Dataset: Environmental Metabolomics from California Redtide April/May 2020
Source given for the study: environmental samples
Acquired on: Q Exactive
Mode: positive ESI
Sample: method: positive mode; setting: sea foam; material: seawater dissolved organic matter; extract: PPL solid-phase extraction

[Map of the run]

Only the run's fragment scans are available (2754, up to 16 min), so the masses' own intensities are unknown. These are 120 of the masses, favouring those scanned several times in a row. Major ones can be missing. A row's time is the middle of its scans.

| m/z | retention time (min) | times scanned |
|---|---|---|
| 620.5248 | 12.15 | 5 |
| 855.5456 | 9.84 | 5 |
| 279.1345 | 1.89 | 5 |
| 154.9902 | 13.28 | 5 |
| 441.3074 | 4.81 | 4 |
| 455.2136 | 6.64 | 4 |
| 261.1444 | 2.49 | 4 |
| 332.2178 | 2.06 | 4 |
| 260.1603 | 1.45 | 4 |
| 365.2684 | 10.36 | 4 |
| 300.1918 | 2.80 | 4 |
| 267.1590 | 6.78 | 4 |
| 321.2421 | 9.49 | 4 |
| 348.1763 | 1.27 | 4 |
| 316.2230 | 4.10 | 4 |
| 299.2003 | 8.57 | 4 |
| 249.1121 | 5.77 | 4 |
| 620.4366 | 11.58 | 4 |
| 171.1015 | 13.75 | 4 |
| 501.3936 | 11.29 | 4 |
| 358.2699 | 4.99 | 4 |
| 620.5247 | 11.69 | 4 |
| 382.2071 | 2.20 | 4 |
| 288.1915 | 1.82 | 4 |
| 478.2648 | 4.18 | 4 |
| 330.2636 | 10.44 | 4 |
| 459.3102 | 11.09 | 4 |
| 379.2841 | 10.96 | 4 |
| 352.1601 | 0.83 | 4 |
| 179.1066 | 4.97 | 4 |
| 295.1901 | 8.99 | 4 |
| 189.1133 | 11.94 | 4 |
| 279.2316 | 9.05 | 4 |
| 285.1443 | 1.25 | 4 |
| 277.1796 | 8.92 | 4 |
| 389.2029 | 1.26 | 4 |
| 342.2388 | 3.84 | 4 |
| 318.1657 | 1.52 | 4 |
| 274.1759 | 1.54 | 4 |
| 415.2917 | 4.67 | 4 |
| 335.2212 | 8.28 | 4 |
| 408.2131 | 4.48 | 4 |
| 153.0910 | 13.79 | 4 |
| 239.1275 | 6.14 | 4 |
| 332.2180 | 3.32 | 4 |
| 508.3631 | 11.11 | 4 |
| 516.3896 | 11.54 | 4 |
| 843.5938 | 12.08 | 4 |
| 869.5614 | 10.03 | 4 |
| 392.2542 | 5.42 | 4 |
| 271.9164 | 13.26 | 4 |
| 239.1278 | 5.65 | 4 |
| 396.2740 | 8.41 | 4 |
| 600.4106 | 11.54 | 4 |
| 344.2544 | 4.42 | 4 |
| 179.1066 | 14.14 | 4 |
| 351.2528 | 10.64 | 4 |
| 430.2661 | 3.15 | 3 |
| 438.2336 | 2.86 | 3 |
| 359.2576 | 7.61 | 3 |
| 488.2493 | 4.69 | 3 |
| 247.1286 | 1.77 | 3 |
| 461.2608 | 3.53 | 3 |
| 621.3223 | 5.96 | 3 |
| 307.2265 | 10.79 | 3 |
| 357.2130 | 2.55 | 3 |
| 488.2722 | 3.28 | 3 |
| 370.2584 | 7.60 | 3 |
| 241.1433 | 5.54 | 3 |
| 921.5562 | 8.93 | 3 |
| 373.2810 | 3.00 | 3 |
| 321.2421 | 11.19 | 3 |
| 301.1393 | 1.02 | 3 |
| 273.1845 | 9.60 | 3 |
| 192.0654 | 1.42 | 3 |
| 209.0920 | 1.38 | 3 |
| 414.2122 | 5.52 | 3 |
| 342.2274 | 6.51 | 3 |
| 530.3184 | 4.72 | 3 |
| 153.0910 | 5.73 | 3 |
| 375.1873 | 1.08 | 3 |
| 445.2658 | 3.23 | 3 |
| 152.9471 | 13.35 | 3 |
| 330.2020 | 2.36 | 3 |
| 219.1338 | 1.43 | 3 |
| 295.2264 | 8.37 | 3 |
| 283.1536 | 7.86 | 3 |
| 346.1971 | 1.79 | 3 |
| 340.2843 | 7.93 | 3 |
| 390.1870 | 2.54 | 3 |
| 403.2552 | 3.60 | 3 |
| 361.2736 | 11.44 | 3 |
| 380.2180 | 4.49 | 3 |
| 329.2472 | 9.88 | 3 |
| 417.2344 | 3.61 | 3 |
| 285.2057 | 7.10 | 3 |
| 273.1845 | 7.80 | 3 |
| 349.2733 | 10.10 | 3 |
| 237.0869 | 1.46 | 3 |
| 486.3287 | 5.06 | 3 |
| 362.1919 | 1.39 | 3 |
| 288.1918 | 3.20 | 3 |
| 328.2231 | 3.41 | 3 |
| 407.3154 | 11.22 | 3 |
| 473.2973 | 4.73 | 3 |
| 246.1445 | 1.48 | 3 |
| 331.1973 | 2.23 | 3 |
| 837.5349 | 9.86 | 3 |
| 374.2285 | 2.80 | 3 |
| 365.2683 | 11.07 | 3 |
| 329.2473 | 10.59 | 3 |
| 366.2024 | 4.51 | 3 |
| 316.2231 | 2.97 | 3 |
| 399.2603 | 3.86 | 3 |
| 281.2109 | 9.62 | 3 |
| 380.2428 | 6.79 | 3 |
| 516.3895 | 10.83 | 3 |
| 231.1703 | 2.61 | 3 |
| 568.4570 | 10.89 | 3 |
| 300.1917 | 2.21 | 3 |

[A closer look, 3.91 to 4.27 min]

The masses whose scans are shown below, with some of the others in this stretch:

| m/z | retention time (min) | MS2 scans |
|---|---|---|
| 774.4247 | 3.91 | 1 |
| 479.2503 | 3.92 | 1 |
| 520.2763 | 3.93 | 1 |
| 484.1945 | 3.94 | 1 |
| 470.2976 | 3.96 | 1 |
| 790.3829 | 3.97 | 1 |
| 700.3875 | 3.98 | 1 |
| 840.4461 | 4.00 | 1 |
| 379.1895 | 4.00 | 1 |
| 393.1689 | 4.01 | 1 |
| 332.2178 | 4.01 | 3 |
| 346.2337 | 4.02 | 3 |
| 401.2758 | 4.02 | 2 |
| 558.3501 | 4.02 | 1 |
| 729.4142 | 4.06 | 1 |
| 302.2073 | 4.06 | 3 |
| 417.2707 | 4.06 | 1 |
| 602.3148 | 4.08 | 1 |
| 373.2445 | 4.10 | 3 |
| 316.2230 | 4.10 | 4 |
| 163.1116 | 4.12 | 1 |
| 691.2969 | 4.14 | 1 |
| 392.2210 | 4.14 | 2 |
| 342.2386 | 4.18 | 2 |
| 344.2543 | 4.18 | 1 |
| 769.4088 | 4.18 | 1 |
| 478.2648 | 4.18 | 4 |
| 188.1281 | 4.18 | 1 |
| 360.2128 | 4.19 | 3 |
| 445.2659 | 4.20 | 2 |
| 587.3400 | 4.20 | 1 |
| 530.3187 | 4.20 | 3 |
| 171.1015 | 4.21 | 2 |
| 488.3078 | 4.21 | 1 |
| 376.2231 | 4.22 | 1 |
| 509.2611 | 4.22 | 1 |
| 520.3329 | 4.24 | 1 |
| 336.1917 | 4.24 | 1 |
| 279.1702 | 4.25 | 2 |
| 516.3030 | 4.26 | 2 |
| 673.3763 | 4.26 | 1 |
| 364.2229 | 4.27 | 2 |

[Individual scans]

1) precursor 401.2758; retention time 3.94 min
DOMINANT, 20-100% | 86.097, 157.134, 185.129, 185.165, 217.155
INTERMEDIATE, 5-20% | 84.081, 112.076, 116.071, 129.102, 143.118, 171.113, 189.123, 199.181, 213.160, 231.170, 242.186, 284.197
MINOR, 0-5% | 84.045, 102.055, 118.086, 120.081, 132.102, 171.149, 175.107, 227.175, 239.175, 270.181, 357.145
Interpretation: C19H37N4O5+; most likely C19H36N4O5 as [M+H]+. No structure assigned.
Fragment ions: 284.197: C14H26N3O3+ loss of C5H11NO2 | 242.186: C12H24N3O2+ loss of C7H13NO3 | 239.175: C13H23N2O2+ loss of C6H14N2O3 | 231.170: C11H23N2O3+ loss of C8H14N2O2 | 227.175: C12H23N2O2+ loss of C7H14N2O3 | 217.155: C10H21N2O3+ loss of C9H16N2O2 | 213.160: C11H21N2O2+ loss of C8H16N2O3 | 199.181: C11H23N2O+ | 189.123: C8H17N2O3+ | 185.165: C10H21N2O+ | 185.129: C9H17N2O2+ | 171.113: C8H15N2O2+ | 157.134: C8H17N2O+ | 143.118: C7H15N2O+ | 129.102: C6H13N2O+ | 116.071: C5H10NO2+ | 112.076: C6H10NO+ | 86.097: C5H12N+ | 84.081: C5H10N+ | 84.045: C4H6NO+

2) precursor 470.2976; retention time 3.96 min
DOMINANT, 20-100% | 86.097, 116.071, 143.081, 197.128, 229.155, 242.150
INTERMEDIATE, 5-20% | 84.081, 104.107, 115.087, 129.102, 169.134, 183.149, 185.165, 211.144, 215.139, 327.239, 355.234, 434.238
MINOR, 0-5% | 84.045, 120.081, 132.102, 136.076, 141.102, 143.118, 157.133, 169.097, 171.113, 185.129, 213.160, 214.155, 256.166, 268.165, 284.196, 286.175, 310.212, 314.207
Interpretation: Tentative composition C22H40N5O6+. This ion alone may not settle the call.
Fragment ions: 355.234: C17H31N4O4+ loss of C5H9NO2 | 327.239: C16H31N4O3+ loss of C6H9NO3 | 242.150: C11H20N3O3+ | 229.155: C11H21N2O3+ | 215.139: C10H19N2O3+ | 211.144: C11H19N2O2+ | 197.128: C10H17N2O2+ | 185.165: C10H21N2O+ | 183.149: C10H19N2O+ | 169.134: C9H17N2O+ | 169.097: C8H13N2O2+ | 143.081: C6H11N2O2+ | 141.102: C7H13N2O+ | 129.102: C6H13N2O+ | 120.081: C8H10N+ | 116.071: C5H10NO2+ | 115.087: C5H11N2O+ | 104.107: C5H14NO+ | 86.097: C5H12N+ | 84.081: C5H10N+

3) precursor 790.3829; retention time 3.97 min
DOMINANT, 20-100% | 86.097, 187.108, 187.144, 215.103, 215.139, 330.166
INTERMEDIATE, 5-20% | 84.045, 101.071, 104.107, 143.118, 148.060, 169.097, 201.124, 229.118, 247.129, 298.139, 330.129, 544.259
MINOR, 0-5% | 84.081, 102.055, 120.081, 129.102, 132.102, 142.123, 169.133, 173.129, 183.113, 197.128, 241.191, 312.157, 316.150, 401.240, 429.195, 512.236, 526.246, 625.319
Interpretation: By mass alone: 169.097 C8H13N2O2+, 148.060 C5H10NO4+, 143.118 C7H15N2O+, 104.107 C5H14NO+, 101.071 C4H9N2O+, 86.097 C5H12N+, 84.045 C4H6NO+.

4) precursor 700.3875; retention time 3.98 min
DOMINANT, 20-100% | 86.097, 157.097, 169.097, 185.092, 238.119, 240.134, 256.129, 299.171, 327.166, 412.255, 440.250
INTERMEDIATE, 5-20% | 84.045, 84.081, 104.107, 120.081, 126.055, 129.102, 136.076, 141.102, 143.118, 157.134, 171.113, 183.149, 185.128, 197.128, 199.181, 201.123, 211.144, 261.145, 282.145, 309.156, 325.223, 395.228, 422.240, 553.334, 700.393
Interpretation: Formula candidates: C40H51FN5O5+ 0.27. By mass alone: 171.113 C8H15N2O2+, 169.097 C8H13N2O2+, 157.134 C8H17N2O+, 157.097 C7H13N2O2+, 143.118 C7H15N2O+, 141.102 C7H13N2O+, 136.076 C8H10NO+, 129.102 C6H13N2O+, 126.055 C6H8NO2+, 120.081 C8H10N+, 104.107 C5H14NO+, 86.097 C5H12N+, 84.081 C5H10N+, 84.045 C4H6NO+.

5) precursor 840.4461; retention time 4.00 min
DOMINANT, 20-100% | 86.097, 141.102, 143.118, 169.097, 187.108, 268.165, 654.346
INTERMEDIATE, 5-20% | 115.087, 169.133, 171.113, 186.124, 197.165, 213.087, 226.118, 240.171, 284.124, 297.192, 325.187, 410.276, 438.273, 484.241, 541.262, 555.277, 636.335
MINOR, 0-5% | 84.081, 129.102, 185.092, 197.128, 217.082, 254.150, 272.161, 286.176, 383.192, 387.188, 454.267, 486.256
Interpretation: By mass alone: 171.113 C8H15N2O2+, 169.133 C9H17N2O+, 169.097 C8H13N2O2+, 143.118 C7H15N2O+, 141.102 C7H13N2O+, 115.087 C5H11N2O+, 86.097 C5H12N+.

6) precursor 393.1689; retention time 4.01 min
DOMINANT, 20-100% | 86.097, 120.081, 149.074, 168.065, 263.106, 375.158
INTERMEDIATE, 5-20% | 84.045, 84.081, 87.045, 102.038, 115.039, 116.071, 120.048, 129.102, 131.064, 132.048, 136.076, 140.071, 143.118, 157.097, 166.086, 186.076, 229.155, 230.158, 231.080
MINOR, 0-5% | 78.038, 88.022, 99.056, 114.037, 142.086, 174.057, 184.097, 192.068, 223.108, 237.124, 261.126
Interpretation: Formula candidates: C16H29N2O7S+ 0.81. If right, neutral C16H28N2O7S, [M+H]+. Assuming C16H29N2O7S+: fragments: 375.158 C16H27N2O6S+, 263.106 C10H19N2O4S+, 261.126 C11H21N2O3S+, 237.124 C12H17N2O3+, 231.080 C9H15N2O3S+, 230.158 C12H24NOS+, 229.155 C11H21N2O3+, 223.108 C11H15N2O3+, 186.076 C8H12NO4+, 168.065 C8H10NO3+, 166.086 C9H12NO2+, 157.097 C7H13N2O2+, 149.074 C5H13N2OS+, 143.118 C7H15N2O+, 140.071 C7H10NO2+, 136.076 C8H10NO+, 132.048 C5H10NOS+, 131.064 C5H11N2S+, 129.102 C6H13N2O+, 120.081 C8H10N+, 120.048 C4H10NOS+, 116.071 C5H10NO2+, 115.039 C5H7O3+, 114.037 C5H8NS+, 102.038 C4H8NS+, 99.056 C4H7N2O+, 87.045 C4H7O2+, 86.097 C5H12N+, 84.081 C5H10N+, 84.045 C4H6NO+, 78.038 C2H8NS+. Mass differences fit H2O to 375.158.

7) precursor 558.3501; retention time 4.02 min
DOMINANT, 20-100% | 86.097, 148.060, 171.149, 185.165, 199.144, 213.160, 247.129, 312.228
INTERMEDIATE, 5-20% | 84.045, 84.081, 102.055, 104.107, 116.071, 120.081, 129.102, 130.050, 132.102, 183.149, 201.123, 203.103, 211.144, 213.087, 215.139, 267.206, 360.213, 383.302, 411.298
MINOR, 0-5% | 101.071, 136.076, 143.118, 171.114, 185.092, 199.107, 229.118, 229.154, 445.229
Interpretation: By mass alone: 171.149 C9H19N2O+, 148.060 C5H10NO4+, 132.102 C6H14NO2+, 130.050 C5H8NO3+, 129.102 C6H13N2O+, 120.081 C8H10N+, 116.071 C5H10NO2+, 104.107 C5H14NO+, 102.055 C4H8NO2+, 86.097 C5H12N+, 84.081 C5H10N+, 84.045 C4H6NO+.

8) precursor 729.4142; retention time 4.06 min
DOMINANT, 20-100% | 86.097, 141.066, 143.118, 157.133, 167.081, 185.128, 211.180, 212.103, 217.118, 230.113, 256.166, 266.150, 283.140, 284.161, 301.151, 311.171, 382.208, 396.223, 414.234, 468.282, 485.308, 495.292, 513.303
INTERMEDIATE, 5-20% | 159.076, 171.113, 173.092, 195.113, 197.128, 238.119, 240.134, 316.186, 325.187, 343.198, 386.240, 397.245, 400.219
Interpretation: By mass alone: 173.092 C7H13N2O3+, 171.113 C8H15N2O2+, 167.081 C8H11N2O2+, 159.076 C6H11N2O3+, 157.133 C8H17N2O+, 143.118 C7H15N2O+, 141.066 C6H9N2O2+, 86.097 C5H12N+.

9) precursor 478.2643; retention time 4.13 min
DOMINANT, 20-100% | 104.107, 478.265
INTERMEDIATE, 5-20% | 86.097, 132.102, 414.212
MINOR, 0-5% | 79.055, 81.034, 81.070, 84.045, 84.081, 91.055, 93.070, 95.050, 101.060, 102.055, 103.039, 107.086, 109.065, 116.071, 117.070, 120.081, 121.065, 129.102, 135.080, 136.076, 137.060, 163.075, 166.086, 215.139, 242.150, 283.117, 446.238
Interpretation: Tentative composition C22H40NO10+. The call may need more than this one scan.
Fragment ions: 478.265: C22H40NO10+ (precursor) | 446.238: C21H36NO9+ loss of CH4O | 414.212: C20H32NO8+ | 163.075: C10H11O2+ | 137.060: C8H9O2+ | 135.080: C9H11O+ | 117.070: C9H9+ | 109.065: C7H9O+ | 93.070: C7H9+ | 91.055: C7H7+ | 81.070: C6H9+ | 81.034: C5H5O+ | 79.055: C6H7+

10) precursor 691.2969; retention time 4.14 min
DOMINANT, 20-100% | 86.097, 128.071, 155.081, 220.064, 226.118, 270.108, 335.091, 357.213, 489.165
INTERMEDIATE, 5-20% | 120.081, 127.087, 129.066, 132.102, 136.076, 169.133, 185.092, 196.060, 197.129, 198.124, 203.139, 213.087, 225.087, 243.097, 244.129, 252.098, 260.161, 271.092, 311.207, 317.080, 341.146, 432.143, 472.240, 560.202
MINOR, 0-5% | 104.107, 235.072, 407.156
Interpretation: By mass alone: 169.133 C9H17N2O+, 155.081 C7H11N2O2+, 136.076 C8H10NO+, 132.102 C6H14NO2+, 129.066 C5H9N2O2+, 128.071 C6H10NO2+, 127.087 C6H11N2O+, 120.081 C8H10N+, 86.097 C5H12N+.

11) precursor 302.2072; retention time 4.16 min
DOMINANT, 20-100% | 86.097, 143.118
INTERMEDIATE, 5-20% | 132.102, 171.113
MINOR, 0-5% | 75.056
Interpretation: C14H28N3O4+; most likely C14H27N3O4 as [M+H]+. No structure assigned.
Fragment ions: 171.113: C8H15N2O2+ loss of C6H13NO2 | 143.118: C7H15N2O+ loss of C7H13NO3 | 132.102: C6H14NO2+ loss of C8H14N2O2 | 86.097: C5H12N+
Possible structures for C14H27N3O4 [M+H]+ (probability): Gly-Ile-Ile, CCC(C)C(NC(=O)C(NC(=O)CN)C(C)CC)C(=O)O: 17% | Gly-Leu-Ile, CCC(C)C(NC(=O)C(CC(C)C)NC(=O)CN)C(=O)O: 5% | Gly-Ile-Leu, CCC(C)C(NC(=O)CN)C(=O)NC(CC(C)C)C(=O)O: 4% | not listed: 74%

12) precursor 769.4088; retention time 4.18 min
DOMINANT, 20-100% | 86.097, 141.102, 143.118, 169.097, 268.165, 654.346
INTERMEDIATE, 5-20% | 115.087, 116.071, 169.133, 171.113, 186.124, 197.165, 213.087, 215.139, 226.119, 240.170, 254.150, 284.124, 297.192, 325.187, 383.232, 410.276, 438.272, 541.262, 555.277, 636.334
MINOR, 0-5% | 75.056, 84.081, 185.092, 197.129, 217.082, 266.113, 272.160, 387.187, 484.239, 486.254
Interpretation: By mass alone: 171.113 C8H15N2O2+, 169.133 C9H17N2O+, 169.097 C8H13N2O2+, 143.118 C7H15N2O+, 141.102 C7H13N2O+, 116.071 C5H10NO2+, 115.087 C5H11N2O+, 86.097 C5H12N+.

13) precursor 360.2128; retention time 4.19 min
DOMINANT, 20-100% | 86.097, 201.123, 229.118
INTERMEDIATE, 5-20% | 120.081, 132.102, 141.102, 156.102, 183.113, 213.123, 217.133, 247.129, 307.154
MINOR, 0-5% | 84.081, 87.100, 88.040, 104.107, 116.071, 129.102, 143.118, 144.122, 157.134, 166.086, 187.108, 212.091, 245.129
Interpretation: C16H30N3O6+; most likely C16H29N3O6 as [M+H]+. No structure assigned.
Fragment ions: 247.129: C10H19N2O5+ loss of C6H11NO | 245.129: C14H17N2O2+ | 229.118: C10H17N2O4+ loss of C6H13NO2 | 217.133: C13H17N2O+ | 213.123: C10H17N2O3+ loss of C6H13NO3 | 201.123: C9H17N2O3+ loss of C7H13NO3 | 183.113: C9H15N2O2+ loss of C7H15NO4 | 156.102: C8H14NO2+ | 141.102: C7H13N2O+ | 132.102: C6H14NO2+ | 120.081: C8H10N+ | 86.097: C5H12N+
Possible structures for C16H29N3O6 [M+H]+ (probability): Ile-Asp-Ile, CCC(C)C(N)C(=O)NC(CC(=O)O)C(=O)NC(C(=O)O)C(C)CC: 13% | Leu-Asp-Ile, CCC(C)C(NC(=O)C(CC(=O)O)NC(=O)C(N)CC(C)C)C(=O)O: 8% | Ile-Asp-Leu, CCC(C)C(N)C(=O)NC(CC(=O)O)C(=O)NC(CC(C)C)C(=O)O: 6% | Leu-Asp-Leu, CC(C)CC(N)C(=O)NC(CC(=O)O)C(=O)NC(CC(C)C)C(=O)O: 6% | not listed: 67%

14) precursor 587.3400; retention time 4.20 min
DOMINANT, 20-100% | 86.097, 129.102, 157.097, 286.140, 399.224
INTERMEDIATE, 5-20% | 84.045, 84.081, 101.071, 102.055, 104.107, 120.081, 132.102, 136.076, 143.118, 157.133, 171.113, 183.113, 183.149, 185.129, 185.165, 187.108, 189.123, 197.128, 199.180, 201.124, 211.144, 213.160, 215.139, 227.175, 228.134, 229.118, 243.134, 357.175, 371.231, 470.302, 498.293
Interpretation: Tentative composition C26H47N6O9+. This ion alone may not settle the call.
Fragment ions: 498.293: C23H40N5O7+ loss of C3H7NO2 | 399.224: C18H31N4O6+ loss of C8H16N2O3 | 286.140: C12H20N3O5+ | 243.134: C11H19N2O4+ | 229.118: C10H17N2O4+ | 228.134: C10H18N3O3+ | 227.175: C12H23N2O2+ | 215.139: C10H19N2O3+ | 213.160: C11H21N2O2+ | 211.144: C11H19N2O2+ | 201.124: C9H17N2O3+ | 199.180: C11H23N2O+ | 197.128: C10H17N2O2+ | 189.123: C8H17N2O3+ | 187.108: C8H15N2O3+ | 185.165: C10H21N2O+ | 185.129: C9H17N2O2+ | 183.149: C10H19N2O+ | 183.113: C9H15N2O2+ | 171.113: C8H15N2O2+ | 157.133: C8H17N2O+ | 157.097: C7H13N2O2+ | 143.118: C7H15N2O+ | 136.076: C8H10NO+ | 132.102: C6H14NO2+ | 129.102: C6H13N2O+ | 120.081: C8H10N+ | 104.107: C5H14NO+ | 102.055: C4H8NO2+ | 101.071: C4H9N2O+ | 86.097: C5H12N+ | 84.081: C5H10N+ | 84.045: C4H6NO+

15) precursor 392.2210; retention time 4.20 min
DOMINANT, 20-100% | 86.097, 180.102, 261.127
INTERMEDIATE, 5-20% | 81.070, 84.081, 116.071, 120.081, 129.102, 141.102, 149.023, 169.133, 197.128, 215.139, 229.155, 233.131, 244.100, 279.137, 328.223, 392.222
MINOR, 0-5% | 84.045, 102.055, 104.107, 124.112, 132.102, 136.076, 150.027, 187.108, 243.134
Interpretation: C17H34N3O5S+; most likely C17H33N3O5S as [M+H]+. No structure assigned. Class: Polypeptides.
Fragment ions: 392.222: C17H34N3O5S+ (precursor) | 328.223: C16H30N3O4+ loss of CH4OS | 279.137: C11H23N2O4S+ loss of C6H11NO | 261.127: C11H21N2O3S+ loss of C6H13NO2 | 244.100: C11H18NO3S+ loss of C6H16N2O2 | 233.131: C10H21N2O2S+ loss of C7H13NO3 | 229.155: C11H21N2O3+ loss of C6H13NO2S | 215.139: C10H19N2O3+ loss of C7H15NO2S | 197.128: C10H17N2O2+ loss of C7H17NO3S | 180.102: C10H14NO2+ | 169.133: C9H17N2O+ | 149.023: C8H5O3+ | 141.102: C7H13N2O+ | 136.076: C8H10NO+ | 129.102: C6H13N2O+ | 120.081: C8H10N+ | 116.071: C5H10NO2+ | 86.097: C5H12N+ | 84.081: C5H10N+ | 84.045: C4H6NO+ | 81.070: C6H9+

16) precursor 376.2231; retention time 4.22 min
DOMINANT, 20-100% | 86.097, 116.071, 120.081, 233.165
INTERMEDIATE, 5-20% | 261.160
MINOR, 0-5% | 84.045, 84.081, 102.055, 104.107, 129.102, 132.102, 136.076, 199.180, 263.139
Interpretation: Tentatively Leu-Phe-Pro, CC(C)CC(N)C(=O)NC(Cc1ccccc1)C(=O)N1CCCC1C(=O)O or a related isomer (C20H29N3O4, [M+H]+). Class: Carboxylic acids and derivatives.
Fragment ions: 261.160: C15H21N2O2+ loss of C5H9NO2 | 233.165: C14H21N2O+ loss of C6H9NO3 | 199.180: C11H23N2O+ loss of C9H7NO3 | 120.081: C8H10N+ | 116.071: C5H10NO2+ | 86.097: C5H12N+
Possible structures for C20H29N3O4 [M+H]+ (probability): Leu-Phe-Pro, CC(C)CC(N)C(=O)NC(Cc1ccccc1)C(=O)N1CCCC1C(=O)O: 25% | Ile-Phe-Pro, CCC(C)C(N)C(=O)NC(Cc1ccccc1)C(=O)N1CCCC1C(=O)O: 9% | Phe-Leu-Pro, CC(C)CC(NC(=O)C(N)Cc1ccccc1)C(=O)N1CCCC1C(=O)O: 4% | Phe-Ile-Pro, CCC(C)C(NC(=O)C(N)Cc1ccccc1)C(=O)N1CCCC1C(=O)O: 4% | not listed: 58%

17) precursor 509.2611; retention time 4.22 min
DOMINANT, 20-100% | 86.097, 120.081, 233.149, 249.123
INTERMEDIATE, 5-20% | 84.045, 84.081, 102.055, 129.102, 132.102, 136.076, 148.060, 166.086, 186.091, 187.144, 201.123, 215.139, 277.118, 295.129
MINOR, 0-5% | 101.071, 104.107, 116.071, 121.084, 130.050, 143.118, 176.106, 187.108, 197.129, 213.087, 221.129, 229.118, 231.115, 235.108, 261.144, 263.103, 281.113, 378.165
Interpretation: C24H37N4O8+; most likely C24H36N4O8 as [M+H]+. No structure assigned.
Fragment ions: 295.129: C14H19N2O5+ | 281.113: C13H17N2O5+ | 277.118: C14H17N2O4+ | 261.144: C11H21N2O5+ | 249.123: C13H17N2O3+ | 235.108: C12H15N2O3+ | 233.149: C10H21N2O4+ | 229.118: C10H17N2O4+ | 215.139: C10H19N2O3+ | 201.123: C9H17N2O3+ | 187.144: C9H19N2O2+ | 187.108: C8H15N2O3+ | 186.091: C12H12NO+ | 166.086: C9H12NO2+ | 148.060: C5H10NO4+ | 136.076: C8H10NO+ | 132.102: C6H14NO2+ | 130.050: C5H8NO3+ | 129.102: C6H13N2O+ | 120.081: C8H10N+ | 102.055: C4H8NO2+ | 86.097: C5H12N+ | 84.081: C5H10N+ | 84.045: C4H6NO+

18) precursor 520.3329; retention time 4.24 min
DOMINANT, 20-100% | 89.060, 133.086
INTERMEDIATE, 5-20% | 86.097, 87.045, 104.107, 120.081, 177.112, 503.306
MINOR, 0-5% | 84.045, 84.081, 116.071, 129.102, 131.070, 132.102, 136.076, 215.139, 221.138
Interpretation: The ion is C22H50NO12+. Class: Organooxygen compounds.
Fragment ions: 503.306: C22H47O12+ loss of NH3 | 177.112: C8H17O4+ | 89.060: C4H9O2+ | 87.045: C4H7O2+

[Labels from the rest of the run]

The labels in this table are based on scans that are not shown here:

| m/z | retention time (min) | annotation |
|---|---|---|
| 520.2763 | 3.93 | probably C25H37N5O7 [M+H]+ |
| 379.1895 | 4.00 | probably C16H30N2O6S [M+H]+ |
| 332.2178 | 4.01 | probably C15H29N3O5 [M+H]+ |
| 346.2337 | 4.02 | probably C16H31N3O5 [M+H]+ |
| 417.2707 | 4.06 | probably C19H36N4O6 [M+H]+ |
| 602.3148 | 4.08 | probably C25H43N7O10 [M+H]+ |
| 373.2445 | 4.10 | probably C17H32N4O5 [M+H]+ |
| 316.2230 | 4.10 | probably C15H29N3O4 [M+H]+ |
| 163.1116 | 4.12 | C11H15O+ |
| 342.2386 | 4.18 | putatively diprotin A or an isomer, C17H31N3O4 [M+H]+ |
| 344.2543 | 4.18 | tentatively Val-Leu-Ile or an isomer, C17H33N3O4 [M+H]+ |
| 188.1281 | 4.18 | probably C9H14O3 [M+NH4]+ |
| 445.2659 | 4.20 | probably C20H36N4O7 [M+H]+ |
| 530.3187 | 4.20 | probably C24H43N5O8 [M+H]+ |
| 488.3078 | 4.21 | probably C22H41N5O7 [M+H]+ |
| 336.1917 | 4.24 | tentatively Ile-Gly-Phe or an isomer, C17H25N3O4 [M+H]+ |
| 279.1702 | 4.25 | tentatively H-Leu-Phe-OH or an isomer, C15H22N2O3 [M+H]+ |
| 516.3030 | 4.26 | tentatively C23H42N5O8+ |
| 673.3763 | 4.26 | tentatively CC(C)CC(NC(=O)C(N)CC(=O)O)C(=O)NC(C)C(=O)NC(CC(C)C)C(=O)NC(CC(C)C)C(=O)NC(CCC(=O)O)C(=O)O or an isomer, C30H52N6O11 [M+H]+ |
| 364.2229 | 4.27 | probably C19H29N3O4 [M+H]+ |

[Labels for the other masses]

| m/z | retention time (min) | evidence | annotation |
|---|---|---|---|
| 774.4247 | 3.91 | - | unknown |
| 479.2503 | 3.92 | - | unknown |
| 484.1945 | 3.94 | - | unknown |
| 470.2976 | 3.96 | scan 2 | tentatively C22H40N5O6+ |
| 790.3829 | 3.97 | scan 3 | unknown |
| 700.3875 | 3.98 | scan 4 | unknown |
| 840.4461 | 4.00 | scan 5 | unknown |
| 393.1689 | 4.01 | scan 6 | unknown |
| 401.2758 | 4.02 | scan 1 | probably C19H36N4O5 [M+H]+ |
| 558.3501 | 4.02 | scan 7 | unknown |
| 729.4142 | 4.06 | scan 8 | unknown |
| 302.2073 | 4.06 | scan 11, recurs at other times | probably C14H27N3O4 [M+H]+ (perhaps background, or a peak's tail) |
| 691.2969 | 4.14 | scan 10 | unknown |
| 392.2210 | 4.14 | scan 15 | probably C17H33N3O5S [M+H]+ |
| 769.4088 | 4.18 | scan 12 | unknown |
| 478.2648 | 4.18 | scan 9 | tentatively C22H40NO10+ |
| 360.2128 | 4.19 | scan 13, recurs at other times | probably C16H29N3O6 [M+H]+ (perhaps background, or a peak's tail) |
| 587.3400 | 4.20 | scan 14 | tentatively C26H47N6O9+ |
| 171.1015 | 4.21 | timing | probably [M+H]+ of the molecule that gives 188.1281 (C9H14O3) |
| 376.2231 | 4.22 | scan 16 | tentatively Leu-Phe-Pro or an isomer, C20H29N3O4 [M+H]+ |
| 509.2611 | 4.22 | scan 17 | probably C24H36N4O8 [M+H]+ |
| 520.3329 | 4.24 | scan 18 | C22H50NO12+ |

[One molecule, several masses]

- At 4.18 min, 2 masses probably come from one molecule, C9H14O3: 188.1281 [M+NH4]+ and 171.1015 [M+H]+.